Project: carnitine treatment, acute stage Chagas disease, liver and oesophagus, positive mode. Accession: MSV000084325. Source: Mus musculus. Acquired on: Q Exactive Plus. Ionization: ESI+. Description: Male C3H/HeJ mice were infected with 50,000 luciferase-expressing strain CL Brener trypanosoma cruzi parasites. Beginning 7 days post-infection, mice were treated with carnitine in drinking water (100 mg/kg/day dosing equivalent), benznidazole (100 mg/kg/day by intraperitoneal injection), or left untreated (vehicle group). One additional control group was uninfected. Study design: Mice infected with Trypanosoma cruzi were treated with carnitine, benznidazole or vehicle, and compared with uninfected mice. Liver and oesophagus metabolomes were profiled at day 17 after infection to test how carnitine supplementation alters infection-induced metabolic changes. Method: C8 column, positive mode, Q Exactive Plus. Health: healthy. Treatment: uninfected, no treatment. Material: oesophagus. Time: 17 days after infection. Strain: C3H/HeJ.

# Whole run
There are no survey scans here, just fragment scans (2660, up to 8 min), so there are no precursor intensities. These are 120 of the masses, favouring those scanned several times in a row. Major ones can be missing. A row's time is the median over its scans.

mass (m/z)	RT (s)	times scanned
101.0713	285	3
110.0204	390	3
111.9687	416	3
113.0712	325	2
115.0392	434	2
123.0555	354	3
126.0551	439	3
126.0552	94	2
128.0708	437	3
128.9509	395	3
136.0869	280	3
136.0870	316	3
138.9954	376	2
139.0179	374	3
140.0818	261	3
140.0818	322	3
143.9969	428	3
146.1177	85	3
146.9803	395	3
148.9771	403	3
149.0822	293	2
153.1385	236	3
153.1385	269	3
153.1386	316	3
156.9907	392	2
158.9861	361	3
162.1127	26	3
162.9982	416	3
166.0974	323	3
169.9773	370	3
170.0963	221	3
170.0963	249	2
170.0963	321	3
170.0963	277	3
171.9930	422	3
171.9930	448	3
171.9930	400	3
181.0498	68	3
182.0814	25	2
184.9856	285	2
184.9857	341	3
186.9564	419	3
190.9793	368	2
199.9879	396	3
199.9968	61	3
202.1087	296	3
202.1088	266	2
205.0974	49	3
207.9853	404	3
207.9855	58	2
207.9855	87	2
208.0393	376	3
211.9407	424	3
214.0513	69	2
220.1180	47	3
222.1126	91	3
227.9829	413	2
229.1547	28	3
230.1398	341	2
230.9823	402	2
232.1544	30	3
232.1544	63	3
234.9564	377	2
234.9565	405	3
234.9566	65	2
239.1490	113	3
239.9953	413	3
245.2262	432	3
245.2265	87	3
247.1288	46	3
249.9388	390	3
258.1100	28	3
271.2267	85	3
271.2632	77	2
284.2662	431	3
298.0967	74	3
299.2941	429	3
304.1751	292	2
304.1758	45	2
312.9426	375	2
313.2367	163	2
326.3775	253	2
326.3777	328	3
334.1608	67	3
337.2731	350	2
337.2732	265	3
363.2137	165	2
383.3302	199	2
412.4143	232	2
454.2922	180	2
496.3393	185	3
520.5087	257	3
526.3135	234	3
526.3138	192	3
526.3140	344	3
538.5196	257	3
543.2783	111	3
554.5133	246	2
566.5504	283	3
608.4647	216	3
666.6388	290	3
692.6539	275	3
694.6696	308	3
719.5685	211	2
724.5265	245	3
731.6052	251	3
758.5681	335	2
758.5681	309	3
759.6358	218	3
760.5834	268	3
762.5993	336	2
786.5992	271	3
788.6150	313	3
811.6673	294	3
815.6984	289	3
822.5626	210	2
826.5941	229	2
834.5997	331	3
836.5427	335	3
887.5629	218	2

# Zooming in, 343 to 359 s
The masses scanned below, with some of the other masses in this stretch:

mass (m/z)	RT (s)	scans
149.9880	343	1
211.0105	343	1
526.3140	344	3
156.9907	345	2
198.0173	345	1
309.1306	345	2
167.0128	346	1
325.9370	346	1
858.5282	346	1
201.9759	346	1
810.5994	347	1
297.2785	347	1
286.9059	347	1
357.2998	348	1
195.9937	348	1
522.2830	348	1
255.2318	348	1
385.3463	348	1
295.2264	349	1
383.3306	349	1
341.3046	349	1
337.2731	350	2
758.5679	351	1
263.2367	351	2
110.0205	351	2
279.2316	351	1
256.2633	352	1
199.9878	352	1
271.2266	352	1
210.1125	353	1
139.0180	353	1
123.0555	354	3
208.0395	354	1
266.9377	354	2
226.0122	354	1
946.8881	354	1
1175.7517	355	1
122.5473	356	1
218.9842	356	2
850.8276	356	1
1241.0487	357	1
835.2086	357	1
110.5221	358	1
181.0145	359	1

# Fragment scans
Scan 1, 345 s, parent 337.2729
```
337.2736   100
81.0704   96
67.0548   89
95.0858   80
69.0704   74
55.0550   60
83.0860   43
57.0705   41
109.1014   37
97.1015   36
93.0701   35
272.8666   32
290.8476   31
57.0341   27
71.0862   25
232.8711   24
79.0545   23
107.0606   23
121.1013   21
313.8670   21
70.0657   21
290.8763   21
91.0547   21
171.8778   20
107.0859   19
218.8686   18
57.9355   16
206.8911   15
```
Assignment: Fragments with one fitting formula: 121.1013 C9H13+, 109.1014 C8H13+, 107.0859 C8H11+, 107.0606 C6H7N2+, 97.1015 C7H13+, 95.0858 C7H11+, 93.0701 C7H9+, 91.0547 C7H7+, 83.0860 C6H11+, 81.0704 C6H9+, 79.0545 C6H7+, 71.0862 C5H11+, 70.0657 C4H8N+, 69.0704 C5H9+, 67.0548 C5H7+, 57.0705 C4H9+, 57.0341 C3H5O+, 55.0550 C4H7+. Possible markers: 91.0547 (benzyl or tropylium), 70.0657 (proline immonium).

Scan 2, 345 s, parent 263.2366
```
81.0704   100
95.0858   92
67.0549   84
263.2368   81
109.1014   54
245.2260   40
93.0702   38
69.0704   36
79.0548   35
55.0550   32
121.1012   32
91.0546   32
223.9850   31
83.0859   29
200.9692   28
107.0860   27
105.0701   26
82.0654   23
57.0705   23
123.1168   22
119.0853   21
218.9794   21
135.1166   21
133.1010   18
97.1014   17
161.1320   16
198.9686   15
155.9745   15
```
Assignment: Ion formula C18H31O+; adduct and structure open. Estimated probability 1.00. Class: Fatty Acyls.
Peaks: 55.0550 C4H7+; 57.0705 C4H9+; 67.0549 C5H7+; 69.0704 C5H9+; 79.0548 C6H7+; 81.0704 C6H9+; 83.0859 C6H11+; 91.0546 C7H7+; 93.0702 C7H9+; 95.0858 C7H11+; 97.1014 C7H13+; 105.0701 C8H9+; 107.0860 C8H11+; 109.1014 C8H13+; 119.0853 C9H11+; 121.1012 C9H13+; 123.1168 C9H15+; 133.1010 C10H13+; 135.1166 C10H15+; 161.1320 C12H17+; 245.2260 C18H29+ (H2O lost); 263.2368 C18H31O+ precursor

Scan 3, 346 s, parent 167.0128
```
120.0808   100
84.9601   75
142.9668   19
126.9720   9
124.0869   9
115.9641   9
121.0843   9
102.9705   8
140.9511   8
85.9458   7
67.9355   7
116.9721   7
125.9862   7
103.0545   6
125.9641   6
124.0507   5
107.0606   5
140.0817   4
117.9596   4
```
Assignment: Reads as inorganic or metal-containing ion. This scan alone may not settle the call. Estimated probability 0.78.

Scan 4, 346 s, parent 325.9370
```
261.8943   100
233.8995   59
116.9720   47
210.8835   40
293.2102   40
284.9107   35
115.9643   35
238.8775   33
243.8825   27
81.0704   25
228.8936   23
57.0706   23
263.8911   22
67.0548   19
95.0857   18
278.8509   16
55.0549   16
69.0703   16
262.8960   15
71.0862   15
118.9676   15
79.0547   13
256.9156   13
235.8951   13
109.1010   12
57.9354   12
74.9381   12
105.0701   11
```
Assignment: Reads as inorganic or metal-containing ion. Estimated probability 0.65.

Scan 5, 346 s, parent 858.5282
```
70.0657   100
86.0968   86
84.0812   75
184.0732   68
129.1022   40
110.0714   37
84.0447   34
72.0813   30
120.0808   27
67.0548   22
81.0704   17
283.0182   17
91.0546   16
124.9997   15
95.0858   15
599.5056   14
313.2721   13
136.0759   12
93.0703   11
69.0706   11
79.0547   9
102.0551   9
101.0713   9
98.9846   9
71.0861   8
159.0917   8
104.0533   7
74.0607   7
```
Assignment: Tentatively the lipid PS 40:6 (C46H78NO10P, [M+Na]+). Another ion of the same compound would help confirm this. Estimated probability 0.64.
Peaks: 67.0548 C5H7+; 69.0706 C5H9+; 70.0657 C4H8N+; 71.0861 C5H11+; 72.0813 C4H10N+; 74.0607 C3H8NO+; 79.0547 C6H7+; 81.0704 C6H9+; 84.0447 C4H6NO+; 84.0812 C5H10N+; 86.0968 C5H12N+; 91.0546 C7H7+; 93.0703 C7H9+; 95.0858 C7H11+; 102.0551 C4H8NO2+; 120.0808 C8H10N+; 136.0759 C8H10NO+; 599.5056 C39H67O4+

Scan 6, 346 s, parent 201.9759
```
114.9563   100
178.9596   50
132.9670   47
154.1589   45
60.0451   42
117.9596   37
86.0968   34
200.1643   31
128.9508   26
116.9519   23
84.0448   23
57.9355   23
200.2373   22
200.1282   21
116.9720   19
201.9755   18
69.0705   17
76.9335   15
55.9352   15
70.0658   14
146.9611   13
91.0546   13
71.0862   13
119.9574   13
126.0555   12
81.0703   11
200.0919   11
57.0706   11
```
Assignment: Not annotated.

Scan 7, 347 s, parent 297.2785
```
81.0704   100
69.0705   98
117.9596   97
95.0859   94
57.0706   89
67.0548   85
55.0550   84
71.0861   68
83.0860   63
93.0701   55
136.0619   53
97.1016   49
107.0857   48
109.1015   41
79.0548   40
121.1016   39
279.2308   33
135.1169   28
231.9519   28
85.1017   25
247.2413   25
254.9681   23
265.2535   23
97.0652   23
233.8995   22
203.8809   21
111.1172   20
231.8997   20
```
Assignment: Neutral losses: CH4O to 265.2535. Fragments with one fitting formula: 111.1172 C8H15+, 109.1015 C8H13+, 97.1016 C7H13+, 97.0652 C6H9O+, 95.0859 C7H11+, 93.0701 C7H9+, 85.1017 C6H13+, 83.0860 C6H11+, 81.0704 C6H9+, 79.0548 C6H7+, 71.0861 C5H11+, 69.0705 C5H9+, 67.0548 C5H7+, 57.0706 C4H9+, 55.0550 C4H7+.

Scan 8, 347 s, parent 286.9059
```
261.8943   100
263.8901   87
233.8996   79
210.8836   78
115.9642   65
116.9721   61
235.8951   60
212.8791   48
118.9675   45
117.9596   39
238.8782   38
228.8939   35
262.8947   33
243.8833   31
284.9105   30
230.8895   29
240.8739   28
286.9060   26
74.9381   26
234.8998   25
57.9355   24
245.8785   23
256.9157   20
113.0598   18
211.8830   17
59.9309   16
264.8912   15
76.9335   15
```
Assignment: Reads as inorganic or metal-containing ion. Estimated probability 0.80.

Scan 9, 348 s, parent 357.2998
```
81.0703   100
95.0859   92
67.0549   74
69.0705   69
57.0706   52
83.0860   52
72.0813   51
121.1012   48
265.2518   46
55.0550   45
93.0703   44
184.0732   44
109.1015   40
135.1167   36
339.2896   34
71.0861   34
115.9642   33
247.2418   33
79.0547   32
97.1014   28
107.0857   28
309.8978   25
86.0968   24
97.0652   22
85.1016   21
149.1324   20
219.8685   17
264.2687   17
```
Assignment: Neutral losses: H2O to 339.2896. Fragments with one fitting formula: 149.1324 C11H17+, 135.1167 C10H15+, 121.1012 C9H13+, 109.1015 C8H13+, 107.0857 C8H11+, 97.1014 C7H13+, 97.0652 C6H9O+, 95.0859 C7H11+, 93.0703 C7H9+, 86.0968 C5H12N+, 85.1016 C6H13+, 83.0860 C6H11+, 81.0703 C6H9+, 79.0547 C6H7+, 72.0813 C4H10N+, 71.0861 C5H11+, 69.0705 C5H9+, 67.0549 C5H7+, 57.0706 C4H9+, 55.0550 C4H7+.

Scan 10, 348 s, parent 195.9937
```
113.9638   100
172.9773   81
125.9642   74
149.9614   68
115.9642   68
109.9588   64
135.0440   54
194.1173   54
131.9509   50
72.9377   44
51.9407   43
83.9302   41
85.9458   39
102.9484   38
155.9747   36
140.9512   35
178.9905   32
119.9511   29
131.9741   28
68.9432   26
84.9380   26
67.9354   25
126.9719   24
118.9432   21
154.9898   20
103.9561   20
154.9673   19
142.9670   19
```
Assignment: Reads as inorganic or metal-containing ion. Estimated probability 0.80.

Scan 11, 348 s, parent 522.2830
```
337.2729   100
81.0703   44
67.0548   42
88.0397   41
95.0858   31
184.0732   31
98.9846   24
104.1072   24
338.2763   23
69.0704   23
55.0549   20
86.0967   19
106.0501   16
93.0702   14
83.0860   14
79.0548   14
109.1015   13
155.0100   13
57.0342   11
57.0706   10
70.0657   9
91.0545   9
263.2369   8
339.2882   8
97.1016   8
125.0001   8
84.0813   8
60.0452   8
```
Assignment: Probably LPS 18:2, C24H44NO9P, as [M+H]+. Estimated probability 0.81.
Peaks: 55.0549 C4H7+; 57.0342 C3H5O+; 57.0706 C4H9+; 60.0452 C2H6NO+; 67.0548 C5H7+; 69.0704 C5H9+; 70.0657 C4H8N+; 79.0548 C6H7+; 81.0703 C6H9+; 83.0860 C6H11+; 84.0813 C5H10N+; 86.0967 C5H12N+; 88.0397 C3H6NO2+; 91.0545 C7H7+; 93.0702 C7H9+; 95.0858 C7H11+; 97.1016 C7H13+; 98.9846 H4O4P+; 104.1072 C5H14NO+; 106.0501 C3H8NO3+; 109.1015 C8H13+; 125.0001 C2H6O4P+; 155.0100 C3H8O5P+; 184.0732 C5H15NO4P+; 263.2369 C18H31O+; 337.2729 C21H37O3+

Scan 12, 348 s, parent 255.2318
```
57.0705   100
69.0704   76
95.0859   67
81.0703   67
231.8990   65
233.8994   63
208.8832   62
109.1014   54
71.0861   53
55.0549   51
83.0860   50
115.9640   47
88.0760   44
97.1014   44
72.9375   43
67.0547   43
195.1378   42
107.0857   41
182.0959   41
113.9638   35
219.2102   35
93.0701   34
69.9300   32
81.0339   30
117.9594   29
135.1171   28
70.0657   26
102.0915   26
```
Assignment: Fragments with one fitting formula: 109.1014 C8H13+, 97.1014 C7H13+, 95.0859 C7H11+, 83.0860 C6H11+, 81.0703 C6H9+, 71.0861 C5H11+, 69.0704 C5H9+, 67.0547 C5H7+, 57.0705 C4H9+, 55.0549 C4H7+.

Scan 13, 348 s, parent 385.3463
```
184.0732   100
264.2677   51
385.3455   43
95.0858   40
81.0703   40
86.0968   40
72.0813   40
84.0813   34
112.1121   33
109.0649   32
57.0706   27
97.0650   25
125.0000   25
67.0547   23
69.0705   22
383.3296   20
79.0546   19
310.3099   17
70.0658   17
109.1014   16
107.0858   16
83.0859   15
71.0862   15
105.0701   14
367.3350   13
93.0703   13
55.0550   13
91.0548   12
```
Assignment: Fragments with one fitting formula: 112.1121 C7H14N+, 109.1014 C8H13+, 109.0649 C7H9O+, 107.0858 C8H11+, 105.0701 C8H9+, 97.0650 C6H9O+, 95.0858 C7H11+, 93.0703 C7H9+, 91.0548 C7H7+, 86.0968 C5H12N+, 84.0813 C5H10N+, 83.0859 C6H11+, 81.0703 C6H9+, 79.0546 C6H7+, 72.0813 C4H10N+, 71.0862 C5H11+, 70.0658 C4H8N+, 69.0705 C5H9+, 67.0547 C5H7+, 57.0706 C4H9+, 55.0550 C4H7+. Possible markers: 84.0813 (lysine or pipecolate immonium), 70.0658 (proline immonium).

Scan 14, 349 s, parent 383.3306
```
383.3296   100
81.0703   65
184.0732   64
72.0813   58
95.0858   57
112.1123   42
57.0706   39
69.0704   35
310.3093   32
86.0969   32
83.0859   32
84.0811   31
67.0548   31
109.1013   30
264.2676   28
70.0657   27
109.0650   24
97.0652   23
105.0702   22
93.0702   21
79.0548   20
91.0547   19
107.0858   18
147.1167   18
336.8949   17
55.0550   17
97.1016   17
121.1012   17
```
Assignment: Fragments with one fitting formula: 147.1167 C11H15+, 121.1012 C9H13+, 112.1123 C7H14N+, 109.1013 C8H13+, 109.0650 C7H9O+, 107.0858 C8H11+, 105.0702 C8H9+, 97.1016 C7H13+, 97.0652 C6H9O+, 95.0858 C7H11+, 93.0702 C7H9+, 91.0547 C7H7+, 86.0969 C5H12N+, 84.0811 C5H10N+, 83.0859 C6H11+, 81.0703 C6H9+, 79.0548 C6H7+, 72.0813 C4H10N+, 70.0657 C4H8N+, 69.0704 C5H9+, 67.0548 C5H7+, 57.0706 C4H9+, 55.0550 C4H7+. Possible markers: 91.0547 (benzyl or tropylium), 84.0811 (lysine or pipecolate immonium), 70.0657 (proline immonium).

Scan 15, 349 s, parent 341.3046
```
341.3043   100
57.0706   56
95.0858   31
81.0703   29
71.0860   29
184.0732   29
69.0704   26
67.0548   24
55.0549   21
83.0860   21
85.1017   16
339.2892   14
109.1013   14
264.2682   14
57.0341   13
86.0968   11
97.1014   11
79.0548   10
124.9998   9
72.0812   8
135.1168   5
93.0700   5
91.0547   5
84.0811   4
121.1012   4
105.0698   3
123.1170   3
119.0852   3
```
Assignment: Fragments with one fitting formula: 135.1168 C10H15+, 123.1170 C9H15+, 121.1012 C9H13+, 119.0852 C9H11+, 109.1013 C8H13+, 105.0698 C8H9+, 97.1014 C7H13+, 95.0858 C7H11+, 93.0700 C7H9+, 91.0547 C7H7+, 86.0968 C5H12N+, 85.1017 C6H13+, 84.0811 C5H10N+, 83.0860 C6H11+, 81.0703 C6H9+, 79.0548 C6H7+, 72.0812 C4H10N+, 71.0860 C5H11+, 69.0704 C5H9+, 67.0548 C5H7+, 57.0706 C4H9+, 57.0341 C3H5O+, 55.0549 C4H7+.

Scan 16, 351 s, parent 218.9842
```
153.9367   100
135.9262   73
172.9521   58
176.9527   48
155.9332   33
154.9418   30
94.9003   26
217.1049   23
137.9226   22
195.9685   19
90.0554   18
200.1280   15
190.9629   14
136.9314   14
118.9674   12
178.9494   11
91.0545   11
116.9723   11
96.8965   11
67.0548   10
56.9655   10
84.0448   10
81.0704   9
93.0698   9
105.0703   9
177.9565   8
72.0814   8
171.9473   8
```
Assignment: Reads as inorganic or metal-containing ion. This scan alone may not settle the call. Estimated probability 0.78.

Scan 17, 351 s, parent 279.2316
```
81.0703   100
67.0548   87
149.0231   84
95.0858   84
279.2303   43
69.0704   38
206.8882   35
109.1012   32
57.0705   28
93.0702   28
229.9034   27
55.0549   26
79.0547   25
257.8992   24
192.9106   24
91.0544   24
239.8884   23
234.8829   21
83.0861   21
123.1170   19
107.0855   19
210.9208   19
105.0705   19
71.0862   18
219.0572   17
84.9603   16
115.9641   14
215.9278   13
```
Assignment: Tentatively the lipid FA 18:2;O (C18H32O3, [M+H-H2O]+). Estimated probability 0.52.
Peaks: 55.0549 C4H7+; 57.0705 C4H9+; 67.0548 C5H7+; 69.0704 C5H9+; 71.0862 C5H11+; 79.0547 C6H7+; 81.0703 C6H9+; 83.0861 C6H11+; 91.0544 C7H7+; 93.0702 C7H9+; 95.0858 C7H11+; 105.0705 C8H9+; 107.0855 C8H11+; 109.1012 C8H13+; 123.1170 C9H15+; 279.2303 C18H31O2+ precursor

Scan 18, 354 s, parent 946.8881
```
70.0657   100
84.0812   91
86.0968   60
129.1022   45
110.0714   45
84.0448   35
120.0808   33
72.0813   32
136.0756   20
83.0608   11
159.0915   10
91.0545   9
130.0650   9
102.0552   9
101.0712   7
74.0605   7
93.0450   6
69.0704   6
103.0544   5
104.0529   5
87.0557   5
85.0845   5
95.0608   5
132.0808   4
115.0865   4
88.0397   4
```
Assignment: Fragments with one fitting formula: 159.0915 C10H11N2+, 130.0650 C9H8N+, 120.0808 C8H10N+, 110.0714 C5H8N3+, 103.0544 C8H7+, 102.0552 C4H8NO2+, 101.0712 C4H9N2O+, 93.0450 C5H5N2+, 91.0545 C7H7+, 86.0968 C5H12N+, 84.0812 C5H10N+, 84.0448 C4H6NO+, 83.0608 C4H7N2+, 74.0605 C3H8NO+, 72.0813 C4H10N+, 70.0657 C4H8N+, 69.0704 C5H9+. Possible markers: 120.0808 (phenylalanine immonium), 110.0714 (histidine immonium), 86.0968 (leucine or isoleucine immonium).

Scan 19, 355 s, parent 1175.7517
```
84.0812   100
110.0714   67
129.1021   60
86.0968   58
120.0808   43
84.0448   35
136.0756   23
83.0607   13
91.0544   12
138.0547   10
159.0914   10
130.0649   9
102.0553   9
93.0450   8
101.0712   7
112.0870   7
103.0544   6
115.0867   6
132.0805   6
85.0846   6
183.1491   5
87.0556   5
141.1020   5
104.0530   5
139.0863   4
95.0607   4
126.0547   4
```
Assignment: Fragments with one fitting formula: 159.0914 C10H11N2+, 132.0805 C9H10N+, 130.0649 C9H8N+, 120.0808 C8H10N+, 115.0867 C5H11N2O+, 112.0870 C5H10N3+, 110.0714 C5H8N3+, 103.0544 C8H7+, 102.0553 C4H8NO2+, 101.0712 C4H9N2O+, 93.0450 C5H5N2+, 91.0544 C7H7+, 86.0968 C5H12N+, 84.0812 C5H10N+, 84.0448 C4H6NO+, 83.0607 C4H7N2+. Possible markers: 120.0808 (phenylalanine immonium), 110.0714 (histidine immonium), 86.0968 (leucine or isoleucine immonium).

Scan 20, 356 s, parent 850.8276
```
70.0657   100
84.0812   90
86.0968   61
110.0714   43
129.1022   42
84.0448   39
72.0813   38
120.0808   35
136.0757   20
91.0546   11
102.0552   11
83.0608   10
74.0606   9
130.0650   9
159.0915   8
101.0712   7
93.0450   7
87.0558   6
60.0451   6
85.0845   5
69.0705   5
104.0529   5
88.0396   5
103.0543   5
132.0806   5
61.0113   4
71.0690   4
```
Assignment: Fragments with one fitting formula: 159.0915 C10H11N2+, 130.0650 C9H8N+, 120.0808 C8H10N+, 110.0714 C5H8N3+, 102.0552 C4H8NO2+, 101.0712 C4H9N2O+, 93.0450 C5H5N2+, 91.0546 C7H7+, 87.0558 C3H7N2O+, 86.0968 C5H12N+, 84.0812 C5H10N+, 84.0448 C4H6NO+, 83.0608 C4H7N2+, 74.0606 C3H8NO+, 72.0813 C4H10N+, 70.0657 C4H8N+, 69.0705 C5H9+, 60.0451 C2H6NO+. Possible markers: 120.0808 (phenylalanine immonium), 110.0714 (histidine immonium), 86.0968 (leucine or isoleucine immonium).

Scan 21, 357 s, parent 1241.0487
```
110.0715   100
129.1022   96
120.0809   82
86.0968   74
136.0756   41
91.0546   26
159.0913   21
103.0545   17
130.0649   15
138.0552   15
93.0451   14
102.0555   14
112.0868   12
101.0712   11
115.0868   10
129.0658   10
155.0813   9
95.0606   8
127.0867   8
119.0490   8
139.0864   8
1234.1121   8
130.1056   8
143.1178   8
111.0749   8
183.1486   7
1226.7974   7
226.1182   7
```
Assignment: Fragments with one fitting formula: 159.0913 C10H11N2+, 138.0552 C7H8NO2+, 130.0649 C9H8N+, 129.0658 C5H9N2O2+, 127.0867 C6H11N2O+, 120.0809 C8H10N+, 115.0868 C5H11N2O+, 112.0868 C5H10N3+, 110.0715 C5H8N3+, 103.0545 C8H7+, 102.0555 C4H8NO2+, 101.0712 C4H9N2O+, 95.0606 C5H7N2+, 93.0451 C5H5N2+, 91.0546 C7H7+, 86.0968 C5H12N+. Possible markers: 159.0913 (tryptophan immonium), 120.0809 (phenylalanine immonium), 110.0715 (histidine immonium).

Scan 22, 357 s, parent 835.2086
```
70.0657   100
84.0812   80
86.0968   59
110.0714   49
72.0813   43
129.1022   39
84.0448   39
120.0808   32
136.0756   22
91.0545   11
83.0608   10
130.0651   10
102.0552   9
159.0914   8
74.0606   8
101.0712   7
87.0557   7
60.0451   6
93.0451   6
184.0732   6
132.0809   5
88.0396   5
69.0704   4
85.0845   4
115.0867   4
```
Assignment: Fragments with one fitting formula: 159.0914 C10H11N2+, 132.0809 C9H10N+, 130.0651 C9H8N+, 120.0808 C8H10N+, 110.0714 C5H8N3+, 102.0552 C4H8NO2+, 101.0712 C4H9N2O+, 93.0451 C5H5N2+, 91.0545 C7H7+, 87.0557 C3H7N2O+, 86.0968 C5H12N+, 84.0812 C5H10N+, 84.0448 C4H6NO+, 83.0608 C4H7N2+, 74.0606 C3H8NO+, 72.0813 C4H10N+, 70.0657 C4H8N+, 60.0451 C2H6NO+. Possible markers: 120.0808 (phenylalanine immonium), 110.0714 (histidine immonium), 84.0812 (lysine or pipecolate immonium).

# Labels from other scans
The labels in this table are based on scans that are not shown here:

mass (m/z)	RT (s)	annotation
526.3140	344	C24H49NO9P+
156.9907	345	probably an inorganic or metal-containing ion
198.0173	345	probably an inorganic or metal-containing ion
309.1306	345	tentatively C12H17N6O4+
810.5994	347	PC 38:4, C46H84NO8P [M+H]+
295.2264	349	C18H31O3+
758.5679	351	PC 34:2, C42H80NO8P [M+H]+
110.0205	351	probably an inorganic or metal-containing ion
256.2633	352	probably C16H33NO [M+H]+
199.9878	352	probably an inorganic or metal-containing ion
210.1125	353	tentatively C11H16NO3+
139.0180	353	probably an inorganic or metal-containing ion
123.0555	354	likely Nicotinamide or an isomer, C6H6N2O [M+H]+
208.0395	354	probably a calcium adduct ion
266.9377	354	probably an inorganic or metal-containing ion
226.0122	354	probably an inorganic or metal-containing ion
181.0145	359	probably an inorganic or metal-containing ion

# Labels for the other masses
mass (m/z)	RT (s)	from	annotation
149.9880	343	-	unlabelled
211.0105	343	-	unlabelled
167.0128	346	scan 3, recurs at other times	probably an inorganic or metal-containing ion (perhaps background, or a peak's tail)
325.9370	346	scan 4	probably an inorganic or metal-containing ion
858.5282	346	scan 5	tentatively PS 40:6, C46H78NO10P [M+Na]+
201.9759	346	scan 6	unlabelled
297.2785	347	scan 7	unlabelled
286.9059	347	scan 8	probably an inorganic or metal-containing ion
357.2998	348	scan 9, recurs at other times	unlabelled (perhaps background, or a peak's tail)
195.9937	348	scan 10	probably an inorganic or metal-containing ion
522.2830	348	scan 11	likely LPS 18:2, C24H44NO9P [M+H]+
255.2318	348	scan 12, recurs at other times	unlabelled (perhaps background, or a peak's tail)
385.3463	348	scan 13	unlabelled
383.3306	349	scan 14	unlabelled
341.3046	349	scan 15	unlabelled
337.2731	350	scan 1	unlabelled
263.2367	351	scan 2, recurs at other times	C18H31O+ (perhaps background, or a peak's tail)
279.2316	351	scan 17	tentatively FA 18:2;O, C18H32O3 [M+H-H2O]+
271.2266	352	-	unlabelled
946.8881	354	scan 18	unlabelled
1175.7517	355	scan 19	unlabelled
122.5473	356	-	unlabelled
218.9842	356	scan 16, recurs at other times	probably an inorganic or metal-containing ion (perhaps background, or a peak's tail)
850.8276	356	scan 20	unlabelled
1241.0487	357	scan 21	unlabelled
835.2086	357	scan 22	unlabelled
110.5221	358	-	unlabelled